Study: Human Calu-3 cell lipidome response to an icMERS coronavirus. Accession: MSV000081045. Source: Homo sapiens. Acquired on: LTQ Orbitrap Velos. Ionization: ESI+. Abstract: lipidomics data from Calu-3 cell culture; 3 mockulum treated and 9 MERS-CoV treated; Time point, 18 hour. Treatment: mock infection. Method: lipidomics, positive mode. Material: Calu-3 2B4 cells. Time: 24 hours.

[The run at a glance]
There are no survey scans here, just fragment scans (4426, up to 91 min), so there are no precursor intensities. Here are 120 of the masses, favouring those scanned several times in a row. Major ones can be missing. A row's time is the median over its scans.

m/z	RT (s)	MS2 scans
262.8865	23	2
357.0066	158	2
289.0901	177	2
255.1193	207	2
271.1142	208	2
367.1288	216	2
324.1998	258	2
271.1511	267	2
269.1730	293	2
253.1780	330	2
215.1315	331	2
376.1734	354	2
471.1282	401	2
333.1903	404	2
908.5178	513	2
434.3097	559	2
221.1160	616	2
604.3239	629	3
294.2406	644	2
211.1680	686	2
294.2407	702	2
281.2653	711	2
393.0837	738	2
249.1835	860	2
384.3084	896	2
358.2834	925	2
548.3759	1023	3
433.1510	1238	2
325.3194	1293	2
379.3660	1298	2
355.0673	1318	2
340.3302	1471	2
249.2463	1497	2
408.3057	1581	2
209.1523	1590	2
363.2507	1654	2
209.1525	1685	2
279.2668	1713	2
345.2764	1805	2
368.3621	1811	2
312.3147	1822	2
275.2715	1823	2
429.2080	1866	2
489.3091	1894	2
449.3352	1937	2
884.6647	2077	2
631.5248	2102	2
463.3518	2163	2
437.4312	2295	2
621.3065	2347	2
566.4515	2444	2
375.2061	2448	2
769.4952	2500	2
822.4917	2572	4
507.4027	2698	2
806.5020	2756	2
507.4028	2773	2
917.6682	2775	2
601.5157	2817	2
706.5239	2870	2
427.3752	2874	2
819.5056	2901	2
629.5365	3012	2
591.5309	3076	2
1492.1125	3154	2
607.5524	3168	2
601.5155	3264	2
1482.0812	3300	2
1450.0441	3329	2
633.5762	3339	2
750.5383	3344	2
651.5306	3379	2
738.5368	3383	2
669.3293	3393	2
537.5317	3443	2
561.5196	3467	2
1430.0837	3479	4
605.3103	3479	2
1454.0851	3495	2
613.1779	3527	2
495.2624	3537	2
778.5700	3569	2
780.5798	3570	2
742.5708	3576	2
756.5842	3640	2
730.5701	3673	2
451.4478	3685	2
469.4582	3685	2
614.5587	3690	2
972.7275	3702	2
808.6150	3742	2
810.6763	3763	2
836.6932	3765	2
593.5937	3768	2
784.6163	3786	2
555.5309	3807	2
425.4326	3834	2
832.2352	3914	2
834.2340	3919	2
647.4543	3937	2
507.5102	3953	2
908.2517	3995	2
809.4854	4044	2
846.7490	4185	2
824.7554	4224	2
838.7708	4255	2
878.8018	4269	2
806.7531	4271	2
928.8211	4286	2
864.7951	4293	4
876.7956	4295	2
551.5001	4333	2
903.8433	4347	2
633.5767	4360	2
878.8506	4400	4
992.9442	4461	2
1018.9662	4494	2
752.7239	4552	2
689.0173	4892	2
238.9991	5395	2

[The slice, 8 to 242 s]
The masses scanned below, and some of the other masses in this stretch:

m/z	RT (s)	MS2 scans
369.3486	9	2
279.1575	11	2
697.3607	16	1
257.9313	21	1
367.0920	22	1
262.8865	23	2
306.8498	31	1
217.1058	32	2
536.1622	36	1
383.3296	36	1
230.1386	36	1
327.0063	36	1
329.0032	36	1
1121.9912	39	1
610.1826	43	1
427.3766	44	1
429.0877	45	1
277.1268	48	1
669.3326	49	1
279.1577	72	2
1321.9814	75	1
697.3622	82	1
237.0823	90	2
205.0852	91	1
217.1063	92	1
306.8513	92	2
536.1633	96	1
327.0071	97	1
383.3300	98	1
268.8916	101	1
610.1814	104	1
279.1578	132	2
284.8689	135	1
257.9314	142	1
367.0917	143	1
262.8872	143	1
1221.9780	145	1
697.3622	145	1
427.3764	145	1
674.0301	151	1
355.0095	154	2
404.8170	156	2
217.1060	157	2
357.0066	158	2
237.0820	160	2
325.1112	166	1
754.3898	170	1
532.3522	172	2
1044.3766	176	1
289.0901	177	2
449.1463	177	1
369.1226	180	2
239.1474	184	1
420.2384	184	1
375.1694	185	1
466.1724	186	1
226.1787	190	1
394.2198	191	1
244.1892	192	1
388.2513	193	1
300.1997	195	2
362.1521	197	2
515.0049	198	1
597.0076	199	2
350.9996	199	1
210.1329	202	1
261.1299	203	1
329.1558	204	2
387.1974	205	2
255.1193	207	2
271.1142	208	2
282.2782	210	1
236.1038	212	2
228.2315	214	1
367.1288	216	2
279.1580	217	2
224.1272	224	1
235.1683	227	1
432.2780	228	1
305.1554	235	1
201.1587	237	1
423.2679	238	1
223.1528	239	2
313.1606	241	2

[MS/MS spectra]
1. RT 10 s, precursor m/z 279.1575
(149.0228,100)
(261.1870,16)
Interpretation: C16H23O4+; most likely C16H22O4 as [M+H]+. No structure assigned. (p = 0.92). Likely class: Benzene and substituted derivatives. A better scan would help confirm this.
Peak assignments:
149.0228: C8H5O3+

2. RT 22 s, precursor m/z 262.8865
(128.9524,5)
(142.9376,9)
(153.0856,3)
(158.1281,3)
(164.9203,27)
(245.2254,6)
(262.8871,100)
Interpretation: Likely inorganic or metal-containing ion. A better scan would help confirm this. (p = 0.77)

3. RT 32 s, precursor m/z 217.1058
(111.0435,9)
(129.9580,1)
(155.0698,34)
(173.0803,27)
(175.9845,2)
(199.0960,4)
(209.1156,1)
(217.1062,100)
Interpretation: Ion formula probably C10H17O5+. The call may need more than this one scan. (p = 0.71).
Peak assignments:
111.0435: C6H7O2+
155.0698: C8H11O3+
173.0803: C8H13O4+
199.0960: C10H15O4+
217.1062: C10H17O5+ (precursor)
Possible structures (probability):
bis(2-hydroxyethyl) hexanedioate, O=C(CCCCC(=O)OCCO)OCCO as [M+H-H2O]+, p=9%
Lactone G (AA-DEG), O=C1CCCCC(=O)OCCOCCO1 as [M+H]+, p=9%
6-[2-(2-hydroxyethoxy)ethoxy]-6-oxohexanoic acid, O=C(O)CCCCC(=O)OCCOCCO as [M+H-H2O]+, p=6%
other, p=76%

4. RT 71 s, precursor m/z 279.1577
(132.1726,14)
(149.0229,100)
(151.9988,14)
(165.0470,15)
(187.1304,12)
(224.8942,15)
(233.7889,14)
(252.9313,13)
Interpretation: C16H23O4+; most likely C16H22O4 as [M+H]+. No structure assigned. (p = 0.74). Likely class: Benzene and substituted derivatives.
Peak assignments:
149.0229: C8H5O3+
Possible structures for C16H22O4 [M+H]+ (probability):
Octyl hydrogen phthalate, CCCCCCCCOC(=O)c1ccccc1C(=O)O, p=15%
Dibutyl phthalate, CCCCOC(=O)c1ccccc1C(=O)OCCCC, p=5%
Diisobutyl phthalate, CC(C)COC(=O)c1ccccc1C(=O)OCC(C)C, p=4%
other, p=76%

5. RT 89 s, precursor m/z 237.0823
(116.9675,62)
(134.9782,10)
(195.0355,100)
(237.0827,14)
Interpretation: Likely inorganic or metal-containing ion. (p = 0.93)

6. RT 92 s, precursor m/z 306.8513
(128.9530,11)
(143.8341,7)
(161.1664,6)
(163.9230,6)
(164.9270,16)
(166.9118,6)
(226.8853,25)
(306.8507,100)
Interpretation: Likely inorganic or metal-containing ion. (p = 0.65)

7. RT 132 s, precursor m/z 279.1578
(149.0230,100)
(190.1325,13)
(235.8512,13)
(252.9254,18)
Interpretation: C16H23O4+; most likely C16H22O4 as [M+H]+. No structure assigned. (p = 0.77). Likely class: Benzene and substituted derivatives.
Peak assignments:
149.0230: C8H5O3+
Possible structures for C16H22O4 [M+H]+ (probability):
Dibutyl phthalate, CCCCOC(=O)c1ccccc1C(=O)OCCCC, p=27%
Diisobutyl phthalate, CC(C)COC(=O)c1ccccc1C(=O)OCC(C)C, p=6%
Octyl hydrogen phthalate, CCCCCCCCOC(=O)c1ccccc1C(=O)O, p=5%
other, p=62%

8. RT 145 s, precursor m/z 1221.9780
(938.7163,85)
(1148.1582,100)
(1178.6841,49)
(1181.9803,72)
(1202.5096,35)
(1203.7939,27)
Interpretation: Ion formula probably C75H134N2O8P+.

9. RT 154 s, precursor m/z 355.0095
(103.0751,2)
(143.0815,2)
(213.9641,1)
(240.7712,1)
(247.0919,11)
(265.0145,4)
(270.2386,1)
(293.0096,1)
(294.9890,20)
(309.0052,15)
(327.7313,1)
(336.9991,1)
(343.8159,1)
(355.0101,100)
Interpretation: Precursor loses CH2O2 to 309.0052, C2H4O2 to 294.9890. By mass alone: 143.0815 C6H11N2O2+, 103.0751 C5H11O2+. No confident formula. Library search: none.

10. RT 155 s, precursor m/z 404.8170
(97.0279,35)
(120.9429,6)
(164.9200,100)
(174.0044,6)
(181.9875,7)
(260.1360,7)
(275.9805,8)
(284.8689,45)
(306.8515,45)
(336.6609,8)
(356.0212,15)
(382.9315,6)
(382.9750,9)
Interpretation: Likely inorganic or metal-containing ion. (p = 0.80)

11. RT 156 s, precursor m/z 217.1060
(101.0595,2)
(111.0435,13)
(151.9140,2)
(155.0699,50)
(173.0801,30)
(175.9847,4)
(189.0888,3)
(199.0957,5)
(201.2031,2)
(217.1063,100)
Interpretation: Ion formula probably C10H17O5+. The call may need more than this one scan. (p = 0.70).
Peak assignments:
101.0595: C5H9O2+
111.0435: C6H7O2+
155.0699: C8H11O3+
173.0801: C8H13O4+
199.0957: C10H15O4+
217.1063: C10H17O5+ (precursor)
Possible structures (probability):
bis(2-hydroxyethyl) hexanedioate, O=C(CCCCC(=O)OCCO)OCCO as [M+H-H2O]+, p=9%
Lactone G (AA-DEG), O=C1CCCCC(=O)OCCOCCO1 as [M+H]+, p=9%
6-[2-(2-hydroxyethoxy)ethoxy]-6-oxohexanoic acid, O=C(O)CCCCC(=O)OCCOCCO as [M+H-H2O]+, p=6%
other, p=76%

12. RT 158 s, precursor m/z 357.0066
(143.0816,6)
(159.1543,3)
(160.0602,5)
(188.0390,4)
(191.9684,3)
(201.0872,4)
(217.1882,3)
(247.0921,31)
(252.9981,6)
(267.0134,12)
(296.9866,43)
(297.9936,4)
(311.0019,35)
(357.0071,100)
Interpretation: Precursor loses CH2O2 to 311.0019, C2H4O2 to 296.9866. No confident formula. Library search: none.

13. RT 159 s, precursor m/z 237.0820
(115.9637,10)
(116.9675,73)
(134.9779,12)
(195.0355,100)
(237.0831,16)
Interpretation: Likely inorganic or metal-containing ion. (p = 0.93)

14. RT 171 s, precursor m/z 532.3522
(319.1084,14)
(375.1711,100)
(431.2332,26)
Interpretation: Tentative formulas, best first: C31H51NO4P+ 0.22. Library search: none.

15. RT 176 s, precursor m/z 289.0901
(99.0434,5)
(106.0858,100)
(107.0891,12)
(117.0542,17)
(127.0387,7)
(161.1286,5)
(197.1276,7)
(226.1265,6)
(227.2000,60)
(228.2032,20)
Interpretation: By mass alone: 127.0387 C6H7O3+, 117.0542 C5H9O3+, 106.0858 C4H12NO2+. No confident formula. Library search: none.

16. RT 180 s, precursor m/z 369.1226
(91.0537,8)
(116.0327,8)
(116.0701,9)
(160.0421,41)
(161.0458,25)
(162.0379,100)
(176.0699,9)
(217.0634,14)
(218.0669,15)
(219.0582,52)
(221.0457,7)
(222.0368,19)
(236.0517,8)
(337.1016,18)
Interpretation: By mass alone: 116.0701 C5H10NO2+, 91.0537 C7H7+. No confident formula. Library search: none.

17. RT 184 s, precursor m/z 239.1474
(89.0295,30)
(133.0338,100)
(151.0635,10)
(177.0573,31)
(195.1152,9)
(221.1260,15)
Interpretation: The ion is C10H23O6+. A better scan would help confirm this. Much of the strong signal is not assigned to this ion.

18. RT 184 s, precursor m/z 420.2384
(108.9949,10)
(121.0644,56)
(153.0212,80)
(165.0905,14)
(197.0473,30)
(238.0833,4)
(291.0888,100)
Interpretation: Tentatively entsufon, CC(C)(C)CC(C)(C)c1ccc(OCCOCCOCCS(=O)(=O)O)cc1 or a related isomer (C20H34O6S, [M+NH4]+). (p = 0.53). Likely class: Benzene and substituted derivatives.
Peak assignments:
108.9949: C2H5O3S+
121.0644: C8H9O+
153.0212: C4H9O4S+
165.0905: C10H13O2+
197.0473: C6H13O5S+
291.0888: C12H19O6S+
Possible structures for C20H34O6S [M+NH4]+ (probability):
entsufon, CC(C)(C)CC(C)(C)c1ccc(OCCOCCOCCS(=O)(=O)O)cc1, p=49%
other, p=51%

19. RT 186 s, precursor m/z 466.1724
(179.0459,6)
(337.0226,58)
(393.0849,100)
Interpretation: No confident formula. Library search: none.

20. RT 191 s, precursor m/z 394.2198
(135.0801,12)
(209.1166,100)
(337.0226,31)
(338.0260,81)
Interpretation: Likely Bisphenol A bis(2,3-dihydroxypropyl) ether, CC(C)(c1ccc(OCC(O)CO)cc1)c1ccc(OCC(O)CO)cc1 (C21H28O6, [M+NH4]+). (p = 0.73). Likely class: Benzene and substituted derivatives.
Peak assignments:
135.0801: C9H11O+
209.1166: C12H17O3+ (piece *C(C)(C)c1ccc(OCC(O)CO)cc1)
Possible structures for C21H28O6 [M+NH4]+ (probability):
Bisphenol A bis(2,3-dihydroxypropyl) ether, CC(C)(c1ccc(OCC(O)CO)cc1)c1ccc(OCC(O)CO)cc1, p=73%
other, p=27%

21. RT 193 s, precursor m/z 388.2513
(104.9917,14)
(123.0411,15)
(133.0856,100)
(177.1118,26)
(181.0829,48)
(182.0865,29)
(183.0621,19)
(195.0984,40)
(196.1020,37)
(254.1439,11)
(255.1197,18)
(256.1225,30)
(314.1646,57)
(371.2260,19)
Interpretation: The ion is C16H38NO9+. A better scan would help confirm this.

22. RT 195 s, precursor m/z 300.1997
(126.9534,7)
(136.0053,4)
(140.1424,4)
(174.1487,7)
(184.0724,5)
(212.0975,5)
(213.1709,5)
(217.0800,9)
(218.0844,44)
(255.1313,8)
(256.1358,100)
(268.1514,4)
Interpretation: The ion is C12H30NO7+. A better scan would help confirm this.

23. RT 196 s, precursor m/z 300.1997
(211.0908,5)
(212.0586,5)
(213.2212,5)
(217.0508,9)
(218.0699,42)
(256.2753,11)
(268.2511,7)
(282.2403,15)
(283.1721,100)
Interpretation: The ion is C12H30NO7+. A better scan would help confirm this.

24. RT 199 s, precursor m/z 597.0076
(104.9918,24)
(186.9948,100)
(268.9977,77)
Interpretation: Likely salt cluster ion: C14H21O14Na8+. (p = 0.94)

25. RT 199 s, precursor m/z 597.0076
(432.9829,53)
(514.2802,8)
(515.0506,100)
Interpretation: Likely salt cluster ion: C14H21O14Na8+. A better scan would help confirm this. (p = 0.92)

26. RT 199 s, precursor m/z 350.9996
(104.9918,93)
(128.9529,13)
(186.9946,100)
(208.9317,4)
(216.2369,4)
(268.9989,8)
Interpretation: Likely salt cluster ion: C8H12O8Na5+. (p = 0.97)

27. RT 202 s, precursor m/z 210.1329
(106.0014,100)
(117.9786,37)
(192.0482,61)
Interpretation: Ion formula probably C8H20NO5+. A better scan would help confirm this. Much of the strong signal is not assigned to this ion.

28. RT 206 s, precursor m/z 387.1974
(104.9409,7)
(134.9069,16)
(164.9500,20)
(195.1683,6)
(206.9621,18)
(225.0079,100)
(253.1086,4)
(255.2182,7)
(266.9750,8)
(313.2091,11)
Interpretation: Ion formula probably C17H32NaO8+. A better scan would help confirm this. Much of the strong signal is not assigned to this ion.

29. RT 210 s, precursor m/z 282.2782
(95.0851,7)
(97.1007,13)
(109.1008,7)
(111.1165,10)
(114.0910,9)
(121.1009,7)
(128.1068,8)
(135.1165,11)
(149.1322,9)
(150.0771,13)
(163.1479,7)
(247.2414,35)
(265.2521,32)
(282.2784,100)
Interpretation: A weak lead: FA 18:1 amide, C18H35NO, [M+H]+. (p = 0.61).
Peak assignments:
95.0851: C7H11+
97.1007: C7H13+
109.1008: C8H13+
111.1165: C8H15+
114.0910: C6H12NO+
121.1009: C9H13+
128.1068: C7H14NO+
135.1165: C10H15+
149.1322: C11H17+
247.2414: C18H31+
265.2521: C18H33O+
282.2784: C18H36NO+ (precursor)

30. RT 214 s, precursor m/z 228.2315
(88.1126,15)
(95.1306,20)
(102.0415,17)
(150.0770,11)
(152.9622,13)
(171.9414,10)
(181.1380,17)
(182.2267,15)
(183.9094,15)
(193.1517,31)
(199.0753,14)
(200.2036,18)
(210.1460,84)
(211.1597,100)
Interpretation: Precursor loses CH2O2 to 182.2267. No confident formula. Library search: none.

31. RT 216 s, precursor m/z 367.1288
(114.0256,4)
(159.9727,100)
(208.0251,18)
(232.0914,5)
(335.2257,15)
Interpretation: The ion is C17H23N2O5S+. A better scan would help confirm this. Much of the strong signal is not assigned to this ion.

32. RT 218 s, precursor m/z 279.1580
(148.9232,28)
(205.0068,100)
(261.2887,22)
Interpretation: Ion formula probably C16H23O4+. A better scan would help confirm this. Much of the strong signal is not assigned to this ion.

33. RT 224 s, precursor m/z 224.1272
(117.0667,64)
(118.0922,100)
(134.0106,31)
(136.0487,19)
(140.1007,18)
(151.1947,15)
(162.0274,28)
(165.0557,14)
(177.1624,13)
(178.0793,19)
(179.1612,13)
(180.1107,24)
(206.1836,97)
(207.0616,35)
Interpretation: Ion formula probably C12H18NO3+. A better scan would help confirm this. Much of the strong signal is not assigned to this ion.

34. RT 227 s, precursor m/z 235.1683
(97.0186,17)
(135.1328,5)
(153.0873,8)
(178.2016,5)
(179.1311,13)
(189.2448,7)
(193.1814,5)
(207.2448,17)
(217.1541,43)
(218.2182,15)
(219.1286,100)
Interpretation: Ion formula probably C15H23O2+. A better scan would help confirm this. Much of the strong signal is not assigned to this ion.

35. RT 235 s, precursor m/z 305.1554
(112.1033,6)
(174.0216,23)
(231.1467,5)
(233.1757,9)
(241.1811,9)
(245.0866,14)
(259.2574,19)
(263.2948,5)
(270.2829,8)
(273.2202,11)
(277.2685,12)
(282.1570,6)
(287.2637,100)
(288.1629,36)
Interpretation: The ion is C12H26NaO7+. This ion alone may not settle the call. Much of the strong signal is not assigned to this ion.

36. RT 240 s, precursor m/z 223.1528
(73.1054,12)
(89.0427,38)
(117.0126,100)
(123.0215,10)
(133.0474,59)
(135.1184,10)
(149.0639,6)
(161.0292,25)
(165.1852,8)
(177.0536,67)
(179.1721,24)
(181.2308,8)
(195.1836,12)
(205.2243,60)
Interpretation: The ion is C10H23O5+. A better scan would help confirm this. Much of the strong signal is not assigned to this ion.

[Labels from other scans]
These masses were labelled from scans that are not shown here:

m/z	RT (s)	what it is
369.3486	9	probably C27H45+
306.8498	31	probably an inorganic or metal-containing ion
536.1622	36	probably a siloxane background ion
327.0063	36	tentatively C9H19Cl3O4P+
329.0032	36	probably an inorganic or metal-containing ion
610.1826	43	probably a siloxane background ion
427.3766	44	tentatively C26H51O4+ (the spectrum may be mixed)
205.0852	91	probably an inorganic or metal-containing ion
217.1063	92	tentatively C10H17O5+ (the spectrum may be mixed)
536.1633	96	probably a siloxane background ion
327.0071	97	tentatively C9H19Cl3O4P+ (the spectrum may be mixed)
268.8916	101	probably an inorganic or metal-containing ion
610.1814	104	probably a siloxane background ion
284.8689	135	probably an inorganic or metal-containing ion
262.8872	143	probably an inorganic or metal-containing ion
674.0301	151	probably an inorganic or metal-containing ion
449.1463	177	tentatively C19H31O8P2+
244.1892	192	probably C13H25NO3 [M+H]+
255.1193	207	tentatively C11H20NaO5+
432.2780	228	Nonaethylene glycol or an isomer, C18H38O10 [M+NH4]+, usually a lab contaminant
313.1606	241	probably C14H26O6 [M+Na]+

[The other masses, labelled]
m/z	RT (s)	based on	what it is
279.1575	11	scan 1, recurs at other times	probably C16H22O4 [M+H]+ (perhaps background, or a peak's tail)
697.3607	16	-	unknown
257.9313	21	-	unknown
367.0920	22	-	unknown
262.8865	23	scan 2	probably an inorganic or metal-containing ion
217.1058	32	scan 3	tentatively C10H17O5+
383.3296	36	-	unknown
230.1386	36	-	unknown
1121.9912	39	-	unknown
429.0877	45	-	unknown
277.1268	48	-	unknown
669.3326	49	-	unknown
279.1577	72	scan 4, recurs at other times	probably C16H22O4 [M+H]+ (perhaps background, or a peak's tail)
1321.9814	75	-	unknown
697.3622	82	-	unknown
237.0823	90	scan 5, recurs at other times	probably an inorganic or metal-containing ion (perhaps background, or a peak's tail)
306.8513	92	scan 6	probably an inorganic or metal-containing ion
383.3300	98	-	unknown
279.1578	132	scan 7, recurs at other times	probably C16H22O4 [M+H]+ (perhaps background, or a peak's tail)
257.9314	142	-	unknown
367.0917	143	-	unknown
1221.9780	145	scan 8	tentatively C75H134N2O8P+
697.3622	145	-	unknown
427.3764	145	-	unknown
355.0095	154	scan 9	unknown
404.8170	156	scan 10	probably an inorganic or metal-containing ion
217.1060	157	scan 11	tentatively C10H17O5+
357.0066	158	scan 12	unknown
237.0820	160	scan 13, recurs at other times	probably an inorganic or metal-containing ion (perhaps background, or a peak's tail)
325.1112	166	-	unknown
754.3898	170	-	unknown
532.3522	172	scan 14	unknown
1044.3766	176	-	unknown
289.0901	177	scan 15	unknown
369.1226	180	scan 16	unknown
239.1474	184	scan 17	probably C10H23O6+ (the spectrum may be mixed)
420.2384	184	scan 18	tentatively entsufon or an isomer, C20H34O6S [M+NH4]+, usually a lab contaminant
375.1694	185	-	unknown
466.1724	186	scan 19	unknown
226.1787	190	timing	probably [M+H-H2O]+ of the molecule that gives 244.1892 (C13H25NO3)
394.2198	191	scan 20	likely Bisphenol A bis(2,3-dihydroxypropyl) ether, C21H28O6 [M+NH4]+, usually a lab contaminant
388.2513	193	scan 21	probably C16H38NO9+
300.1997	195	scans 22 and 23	probably C12H30NO7+
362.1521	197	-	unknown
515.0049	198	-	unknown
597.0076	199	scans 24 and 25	probably a salt cluster ion
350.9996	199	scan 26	probably a salt cluster ion
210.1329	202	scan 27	tentatively C8H20NO5+ (the spectrum may be mixed)
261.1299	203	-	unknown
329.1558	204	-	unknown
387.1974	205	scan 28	tentatively C17H32NaO8+ (the spectrum may be mixed)
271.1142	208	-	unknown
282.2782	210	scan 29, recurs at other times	tentatively FA 18:1 amide, C18H35NO [M+H]+, usually a lab contaminant (perhaps background, or a peak's tail)
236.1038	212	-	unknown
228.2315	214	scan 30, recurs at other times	unknown (perhaps background, or a peak's tail)
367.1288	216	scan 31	probably C17H23N2O5S+ (the spectrum may be mixed)
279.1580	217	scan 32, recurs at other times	tentatively C16H23O4+ (the spectrum may be mixed) (perhaps background, or a peak's tail)
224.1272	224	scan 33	tentatively C12H18NO3+ (the spectrum may be mixed)
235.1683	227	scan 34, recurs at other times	tentatively C15H23O2+ (the spectrum may be mixed) (perhaps background, or a peak's tail)
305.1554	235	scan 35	probably C12H26NaO7+ (the spectrum may be mixed)
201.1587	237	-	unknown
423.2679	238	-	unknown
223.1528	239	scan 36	probably C10H23O5+ (the spectrum may be mixed)

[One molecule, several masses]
- At 192 s, 2 masses probably come from one molecule, C13H25NO3: 244.1892 [M+H]+ and 226.1787 [M+H-H2O]+.